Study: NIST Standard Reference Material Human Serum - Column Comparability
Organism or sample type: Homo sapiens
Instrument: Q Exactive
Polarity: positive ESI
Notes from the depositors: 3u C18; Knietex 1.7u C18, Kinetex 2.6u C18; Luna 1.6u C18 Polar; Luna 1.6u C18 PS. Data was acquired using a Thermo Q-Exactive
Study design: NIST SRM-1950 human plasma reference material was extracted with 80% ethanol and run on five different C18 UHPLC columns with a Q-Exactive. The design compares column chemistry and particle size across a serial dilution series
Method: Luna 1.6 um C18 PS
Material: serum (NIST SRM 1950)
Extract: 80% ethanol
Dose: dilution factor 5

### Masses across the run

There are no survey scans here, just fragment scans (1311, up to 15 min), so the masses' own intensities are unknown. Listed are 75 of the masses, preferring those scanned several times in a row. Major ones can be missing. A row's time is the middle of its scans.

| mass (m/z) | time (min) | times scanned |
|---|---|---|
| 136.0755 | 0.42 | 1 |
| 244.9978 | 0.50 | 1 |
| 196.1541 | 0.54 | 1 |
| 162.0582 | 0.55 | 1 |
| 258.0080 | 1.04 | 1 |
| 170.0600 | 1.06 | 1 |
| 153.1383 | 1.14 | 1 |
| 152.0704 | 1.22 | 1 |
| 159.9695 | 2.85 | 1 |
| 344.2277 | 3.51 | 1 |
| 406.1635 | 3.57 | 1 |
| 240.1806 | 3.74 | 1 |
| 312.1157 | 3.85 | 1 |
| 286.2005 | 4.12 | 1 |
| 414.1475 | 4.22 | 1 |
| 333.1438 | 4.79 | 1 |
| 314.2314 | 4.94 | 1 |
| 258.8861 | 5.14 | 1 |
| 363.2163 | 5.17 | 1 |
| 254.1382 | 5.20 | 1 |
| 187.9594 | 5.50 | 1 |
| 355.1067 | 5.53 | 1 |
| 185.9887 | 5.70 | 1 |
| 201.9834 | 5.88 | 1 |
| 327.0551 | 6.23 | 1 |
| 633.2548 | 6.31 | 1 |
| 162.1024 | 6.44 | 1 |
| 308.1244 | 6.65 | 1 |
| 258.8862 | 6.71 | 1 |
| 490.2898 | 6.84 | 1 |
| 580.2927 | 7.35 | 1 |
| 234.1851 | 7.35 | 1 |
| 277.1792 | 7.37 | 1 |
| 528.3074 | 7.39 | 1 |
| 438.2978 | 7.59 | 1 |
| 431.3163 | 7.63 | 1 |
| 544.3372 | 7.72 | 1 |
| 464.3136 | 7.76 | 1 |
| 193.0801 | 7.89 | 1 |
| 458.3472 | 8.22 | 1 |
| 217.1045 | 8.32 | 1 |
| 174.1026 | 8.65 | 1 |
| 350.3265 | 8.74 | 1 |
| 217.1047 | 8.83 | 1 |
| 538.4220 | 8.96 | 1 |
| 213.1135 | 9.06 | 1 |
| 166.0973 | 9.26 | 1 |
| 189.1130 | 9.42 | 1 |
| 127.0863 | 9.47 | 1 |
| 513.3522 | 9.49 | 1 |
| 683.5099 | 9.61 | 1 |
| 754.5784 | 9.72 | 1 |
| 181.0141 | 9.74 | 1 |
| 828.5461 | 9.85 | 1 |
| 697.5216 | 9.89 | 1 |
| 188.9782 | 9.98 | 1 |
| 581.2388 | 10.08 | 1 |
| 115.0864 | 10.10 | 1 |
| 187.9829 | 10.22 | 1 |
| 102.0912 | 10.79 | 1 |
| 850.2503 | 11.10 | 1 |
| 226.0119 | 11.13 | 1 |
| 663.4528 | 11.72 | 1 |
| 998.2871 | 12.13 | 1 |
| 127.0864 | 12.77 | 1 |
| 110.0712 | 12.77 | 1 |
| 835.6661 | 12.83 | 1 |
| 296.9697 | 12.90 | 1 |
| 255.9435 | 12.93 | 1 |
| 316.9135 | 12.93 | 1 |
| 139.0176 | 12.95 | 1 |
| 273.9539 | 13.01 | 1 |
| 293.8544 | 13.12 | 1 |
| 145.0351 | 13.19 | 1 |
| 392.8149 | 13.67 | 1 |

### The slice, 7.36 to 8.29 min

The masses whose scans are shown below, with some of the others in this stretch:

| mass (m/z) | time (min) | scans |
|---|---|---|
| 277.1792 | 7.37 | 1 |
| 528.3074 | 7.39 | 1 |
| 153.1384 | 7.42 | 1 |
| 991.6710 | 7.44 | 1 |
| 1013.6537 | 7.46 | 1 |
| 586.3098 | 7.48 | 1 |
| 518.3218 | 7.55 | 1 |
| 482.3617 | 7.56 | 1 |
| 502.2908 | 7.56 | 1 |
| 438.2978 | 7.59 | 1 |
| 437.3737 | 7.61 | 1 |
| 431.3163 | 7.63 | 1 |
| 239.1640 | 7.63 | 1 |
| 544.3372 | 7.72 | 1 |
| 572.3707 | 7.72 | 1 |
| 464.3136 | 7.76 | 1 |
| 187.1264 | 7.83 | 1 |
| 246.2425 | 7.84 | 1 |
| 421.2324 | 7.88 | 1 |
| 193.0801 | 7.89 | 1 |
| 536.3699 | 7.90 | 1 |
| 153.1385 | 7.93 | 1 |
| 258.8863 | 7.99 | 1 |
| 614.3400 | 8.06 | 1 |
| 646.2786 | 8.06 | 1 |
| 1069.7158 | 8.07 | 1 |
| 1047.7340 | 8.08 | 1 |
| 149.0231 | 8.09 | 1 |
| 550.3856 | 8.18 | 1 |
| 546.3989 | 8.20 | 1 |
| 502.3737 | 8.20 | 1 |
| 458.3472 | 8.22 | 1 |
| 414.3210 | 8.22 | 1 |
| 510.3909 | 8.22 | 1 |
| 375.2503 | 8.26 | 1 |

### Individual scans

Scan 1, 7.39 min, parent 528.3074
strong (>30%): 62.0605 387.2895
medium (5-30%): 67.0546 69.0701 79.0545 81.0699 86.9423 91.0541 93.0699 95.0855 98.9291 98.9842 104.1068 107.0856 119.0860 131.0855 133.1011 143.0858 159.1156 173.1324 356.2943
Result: [M+H]+ of LPE 22:5, C27H46NO7P (rule-based lipid annotation).
Peak assignments: 387.2895 = C25H39O3+ | 356.2943 = C24H38NO+ | 173.1324 = C13H17+ | 143.0858 = C11H11+ | 133.1011 = C10H13+ | 131.0855 = C10H11+ | 119.0860 = C9H11+ | 107.0856 = C8H11+ | 98.9842 = H4O4P+ | 95.0855 = C7H11+ | 93.0699 = C7H9+ | 91.0541 = C7H7+ | 81.0699 = C6H9+ | 79.0545 = C6H7+ | 69.0701 = C5H9+ | 67.0546 = C5H7+ | 62.0605 = C2H8NO+

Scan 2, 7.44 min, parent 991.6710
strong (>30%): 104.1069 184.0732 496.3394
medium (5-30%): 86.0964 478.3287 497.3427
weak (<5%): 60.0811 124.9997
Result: Ion formula C48H101N2O14P2+; adduct and structure open.
Peak assignments: 496.3394 = C24H51NO7P+ | 478.3287 = C24H49NO6P+ | 184.0732 = C5H15NO4P+ | 124.9997 = C2H6O4P+ | 104.1069 = C5H14NO+ | 86.0964 = C5H12N+ | 60.0811 = C3H10N+

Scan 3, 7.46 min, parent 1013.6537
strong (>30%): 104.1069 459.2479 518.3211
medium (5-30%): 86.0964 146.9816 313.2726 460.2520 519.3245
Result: Ion formula C48H100N2NaO14P2+; adduct and structure open. Class: Glycerophospholipids.
Peak assignments: 518.3211 = C24H50NNaO7P+ | 313.2726 = C19H37O3+ | 146.9816 = C2H5NaO4P+ | 104.1069 = C5H14NO+ | 86.0964 = C5H12N+

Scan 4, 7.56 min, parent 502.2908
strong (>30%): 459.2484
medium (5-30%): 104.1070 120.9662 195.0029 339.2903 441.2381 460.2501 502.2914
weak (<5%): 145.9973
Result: LPE 18:1, C23H46NO7P, [M+Na]+ (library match). (lysophosphatidylethanolamine).
Peak assignments: 502.2914 = precursor | 459.2484 = C21H41NaO7P+ | 441.2381 = C21H39NaO6P+ | 339.2903 = C21H39O3+ | 195.0029 = C3H9NaO6P+ | 145.9973 = C2H6NNaO3P+

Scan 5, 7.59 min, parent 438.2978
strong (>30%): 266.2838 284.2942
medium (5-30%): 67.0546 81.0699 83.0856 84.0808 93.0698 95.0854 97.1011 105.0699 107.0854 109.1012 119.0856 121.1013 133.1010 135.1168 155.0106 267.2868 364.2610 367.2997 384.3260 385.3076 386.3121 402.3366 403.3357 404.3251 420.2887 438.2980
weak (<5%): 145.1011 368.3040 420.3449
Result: Likely the lipid LPE O-16:1 (C21H44NO6P, [M+H]+).
Peak assignments: 438.2980 = precursor | 420.2887 = C21H43NO5P+ | 364.2610 = C18H39NO4P+ | 284.2942 = C18H38NO+ | 266.2838 = C18H36N+ | 155.0106 = C3H8O5P+ | 145.1011 = C11H13+ | 135.1168 = C10H15+ | 133.1010 = C10H13+ | 121.1013 = C9H13+ | 119.0856 = C9H11+ | 109.1012 = C8H13+ | 107.0854 = C8H11+ | 105.0699 = C8H9+ | 97.1011 = C7H13+ | 95.0854 = C7H11+ | 93.0698 = C7H9+ | 84.0808 = C5H10N+ | 83.0856 = C6H11+ | 81.0699 = C6H9+ | 67.0546 = C5H7+

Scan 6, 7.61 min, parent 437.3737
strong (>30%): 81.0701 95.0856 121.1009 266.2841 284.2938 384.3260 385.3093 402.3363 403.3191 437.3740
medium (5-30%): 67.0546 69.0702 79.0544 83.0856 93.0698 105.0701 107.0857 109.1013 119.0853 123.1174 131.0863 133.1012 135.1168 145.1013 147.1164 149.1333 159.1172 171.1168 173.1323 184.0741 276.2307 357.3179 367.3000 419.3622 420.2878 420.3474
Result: Best formula C26H48N2O3 as [M+H]+; not identified further.
Peak assignments: 437.3740 = precursor | 420.3474 = C26H46NO3+ | 419.3622 = C26H47N2O2+ | 402.3363 = C26H44NO2+ | 384.3260 = C26H42NO+ | 284.2938 = C18H38NO+ | 266.2841 = C18H36N+ | 173.1323 = C13H17+ | 171.1168 = C13H15+ | 159.1172 = C12H15+ | 149.1333 = C11H17+ | 147.1164 = C11H15+ | 145.1013 = C11H13+ | 135.1168 = C10H15+ | 133.1012 = C10H13+ | 131.0863 = C10H11+ | 123.1174 = C9H15+ | 121.1009 = C9H13+ | 119.0853 = C9H11+ | 109.1013 = C8H13+ | 107.0857 = C8H11+ | 105.0701 = C8H9+ | 95.0856 = C7H11+ | 93.0698 = C7H9+ | 83.0856 = C6H11+ | 81.0701 = C6H9+ | 79.0544 = C6H7+ | 69.0702 = C5H9+ | 67.0546 = C5H7+

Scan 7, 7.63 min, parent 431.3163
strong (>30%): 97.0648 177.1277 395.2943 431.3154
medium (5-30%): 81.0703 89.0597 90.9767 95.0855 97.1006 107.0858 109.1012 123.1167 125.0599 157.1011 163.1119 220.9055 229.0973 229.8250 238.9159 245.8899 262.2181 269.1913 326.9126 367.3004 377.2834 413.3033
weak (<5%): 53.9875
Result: [M+H]+ of C27H42O4, probably CC(CCCC(C)C1CCC2C3C(O)CC4=CC(=O)CCC4(C)C3CCC12C)C(=O)O. Class: Steroids and steroid derivatives. A better scan would help confirm this.
Peak assignments: 431.3154 = precursor | 413.3033 = C27H41O3+ | 395.2943 = C27H39O2+ | 377.2834 = C27H37O+ | 367.3004 = C26H39O+ | 177.1277 = C12H17O+ | 163.1119 = C11H15O+ | 157.1011 = C12H13+ | 125.0599 = C7H9O2+ | 123.1167 = C9H15+ | 109.1012 = C8H13+ | 107.0858 = C8H11+ | 97.1006 = C7H13+ | 97.0648 = C6H9O+ | 95.0855 = C7H11+ | 81.0703 = C6H9+
Candidates for C27H42O4 [M+H]+, with the chance of each: 0.88 CC(CCCC(C)C1CCC2C3C(O)CC4=CC(=O)CCC4(C)C3CCC12C)C(=O)O | 0.12 other

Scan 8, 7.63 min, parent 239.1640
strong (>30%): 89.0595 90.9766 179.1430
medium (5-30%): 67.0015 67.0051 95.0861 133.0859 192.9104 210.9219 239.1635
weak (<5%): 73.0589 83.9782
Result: Ion formula C14H23O3+; adduct and structure open.
Peak assignments: 239.1635 = precursor | 179.1430 = C12H19O+ | 95.0861 = C7H11+
Candidates for C14H22O3 [M+H]+, with the chance of each: 0.12 CCC1C(C(=O)OC)CC(=O)C2CCCCC21 | 0.06 CC(=O)OC12CCCCC1(C(C)=O)CCCC2 | 0.04 CC(=O)OC1C(=O)CCC2(C)CCCCC12C | 0.03 [(4Z,9E)-11-oxododeca-4,9-dien-4-yl] acetate, CCCC(=CCCCC=CC(C)=O)OC(C)=O | 0.75 other

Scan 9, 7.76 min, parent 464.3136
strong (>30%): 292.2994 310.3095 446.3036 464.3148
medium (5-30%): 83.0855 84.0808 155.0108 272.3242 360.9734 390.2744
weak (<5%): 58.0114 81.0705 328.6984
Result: [M+H]+ of LPE O-18:2, C23H46NO6P.
Peak assignments: 464.3148 = precursor | 446.3036 = C23H45NO5P+ | 310.3095 = C20H40NO+ | 292.2994 = C20H38N+ | 155.0108 = C3H8O5P+ | 84.0808 = C5H10N+ | 83.0855 = C6H11+ | 81.0705 = C6H9+

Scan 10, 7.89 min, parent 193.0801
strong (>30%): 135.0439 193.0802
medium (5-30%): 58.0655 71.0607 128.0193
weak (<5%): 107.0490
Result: No confident formula. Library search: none.

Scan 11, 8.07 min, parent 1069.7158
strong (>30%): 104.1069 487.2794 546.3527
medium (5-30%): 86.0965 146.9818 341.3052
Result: Ion formula C52H108N2NaO14P2+; adduct and structure open. Class: Glycerophospholipids.
Peak assignments: 146.9818 = C2H5NaO4P+ | 104.1069 = C5H14NO+ | 86.0965 = C5H12N+

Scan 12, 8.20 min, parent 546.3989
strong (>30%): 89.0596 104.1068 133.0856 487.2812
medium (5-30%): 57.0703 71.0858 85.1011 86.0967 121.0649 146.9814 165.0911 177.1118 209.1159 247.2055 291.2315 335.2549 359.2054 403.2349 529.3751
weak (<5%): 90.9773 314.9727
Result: Ion formula C29H56NO8+; adduct and structure open.
Peak assignments: 529.3751 = C29H53O8+ | 359.2054 = C18H31O7+ | 291.2315 = C19H31O2+ | 247.2055 = C17H27O+ | 165.0911 = C10H13O2+ | 121.0649 = C8H9O+ | 85.1011 = C6H13+ | 71.0858 = C5H11+ | 57.0703 = C4H9+

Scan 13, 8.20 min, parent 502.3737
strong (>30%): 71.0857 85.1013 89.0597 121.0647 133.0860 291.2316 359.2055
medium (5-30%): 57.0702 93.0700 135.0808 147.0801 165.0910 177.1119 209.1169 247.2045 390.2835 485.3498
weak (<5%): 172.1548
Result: Ion formula C27H52NO7+; adduct and structure open. Class: Benzene and substituted derivatives.
Peak assignments: 390.2835 = C20H40NO6+ | 359.2055 = C18H31O7+ | 247.2045 = C17H27O+ | 209.1169 = C12H17O3+ | 165.0910 = C10H13O2+ | 147.0801 = C10H11O+ | 135.0808 = C9H11O+ | 121.0647 = C8H9O+ | 93.0700 = C7H9+ | 85.1013 = C6H13+ | 71.0857 = C5H11+ | 57.0702 = C4H9+

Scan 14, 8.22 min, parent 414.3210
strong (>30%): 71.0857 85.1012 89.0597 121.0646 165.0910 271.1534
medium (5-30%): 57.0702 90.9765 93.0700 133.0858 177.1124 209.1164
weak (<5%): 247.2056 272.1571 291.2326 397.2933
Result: Ion formula C23H44NO5+; adduct and structure open.
Peak assignments: 397.2933 = C23H41O5+ | 271.1534 = C14H23O5+ | 209.1164 = C12H17O3+ | 165.0910 = C10H13O2+ | 121.0646 = C8H9O+ | 93.0700 = C7H9+ | 85.1012 = C6H13+ | 71.0857 = C5H11+ | 57.0702 = C4H9+

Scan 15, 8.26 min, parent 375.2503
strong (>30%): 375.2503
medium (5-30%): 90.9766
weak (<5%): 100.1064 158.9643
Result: Ion formula probably C21H36NaO4+.

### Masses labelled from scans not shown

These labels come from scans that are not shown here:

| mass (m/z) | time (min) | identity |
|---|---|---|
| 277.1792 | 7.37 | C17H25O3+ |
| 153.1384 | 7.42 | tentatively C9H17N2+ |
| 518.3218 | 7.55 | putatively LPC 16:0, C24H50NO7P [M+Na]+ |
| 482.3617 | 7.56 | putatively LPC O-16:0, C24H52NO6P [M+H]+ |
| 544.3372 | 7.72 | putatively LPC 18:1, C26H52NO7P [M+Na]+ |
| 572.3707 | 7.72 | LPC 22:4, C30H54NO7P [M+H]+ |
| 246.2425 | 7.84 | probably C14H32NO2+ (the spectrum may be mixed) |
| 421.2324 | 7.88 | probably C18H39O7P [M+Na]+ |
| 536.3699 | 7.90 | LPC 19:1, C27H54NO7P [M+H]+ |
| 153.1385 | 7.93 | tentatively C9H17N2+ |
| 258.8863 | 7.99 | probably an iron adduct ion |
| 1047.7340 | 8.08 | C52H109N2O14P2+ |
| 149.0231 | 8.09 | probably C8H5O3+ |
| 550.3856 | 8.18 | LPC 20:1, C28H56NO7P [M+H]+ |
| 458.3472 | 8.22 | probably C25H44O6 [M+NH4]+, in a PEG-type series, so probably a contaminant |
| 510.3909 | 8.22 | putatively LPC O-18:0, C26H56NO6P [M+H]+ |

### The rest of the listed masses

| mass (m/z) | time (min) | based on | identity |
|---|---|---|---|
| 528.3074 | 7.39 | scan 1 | LPE 22:5, C27H46NO7P [M+H]+ |
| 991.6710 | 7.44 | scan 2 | C48H101N2O14P2+ |
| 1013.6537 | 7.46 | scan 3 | C48H100N2NaO14P2+ |
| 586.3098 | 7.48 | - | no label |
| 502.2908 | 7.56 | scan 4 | putatively LPE 18:1, C23H46NO7P [M+Na]+ |
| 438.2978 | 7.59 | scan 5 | likely LPE O-16:1, C21H44NO6P [M+H]+ |
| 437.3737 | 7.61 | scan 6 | probably C26H48N2O3 [M+H]+ |
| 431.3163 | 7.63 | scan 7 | likely CC(CCCC(C)C1CCC2C3C(O)CC4=CC(=O)CCC4(C)C3CCC12C)C(=O)O, C27H42O4 [M+H]+ |
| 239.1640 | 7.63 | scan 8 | C14H23O3+ |
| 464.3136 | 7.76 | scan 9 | LPE O-18:2, C23H46NO6P [M+H]+ |
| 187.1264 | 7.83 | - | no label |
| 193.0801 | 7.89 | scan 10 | no label |
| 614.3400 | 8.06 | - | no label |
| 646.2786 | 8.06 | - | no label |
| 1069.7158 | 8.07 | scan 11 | C52H108N2NaO14P2+ |
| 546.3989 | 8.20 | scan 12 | C29H56NO8+, in a PEG-type series, so probably a contaminant |
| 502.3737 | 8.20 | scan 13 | C27H52NO7+, in a PEG-type series, so probably a contaminant |
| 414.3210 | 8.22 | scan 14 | C23H44NO5+, in a PEG-type series, so probably a contaminant |
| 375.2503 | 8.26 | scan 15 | tentatively C21H36NaO4+ |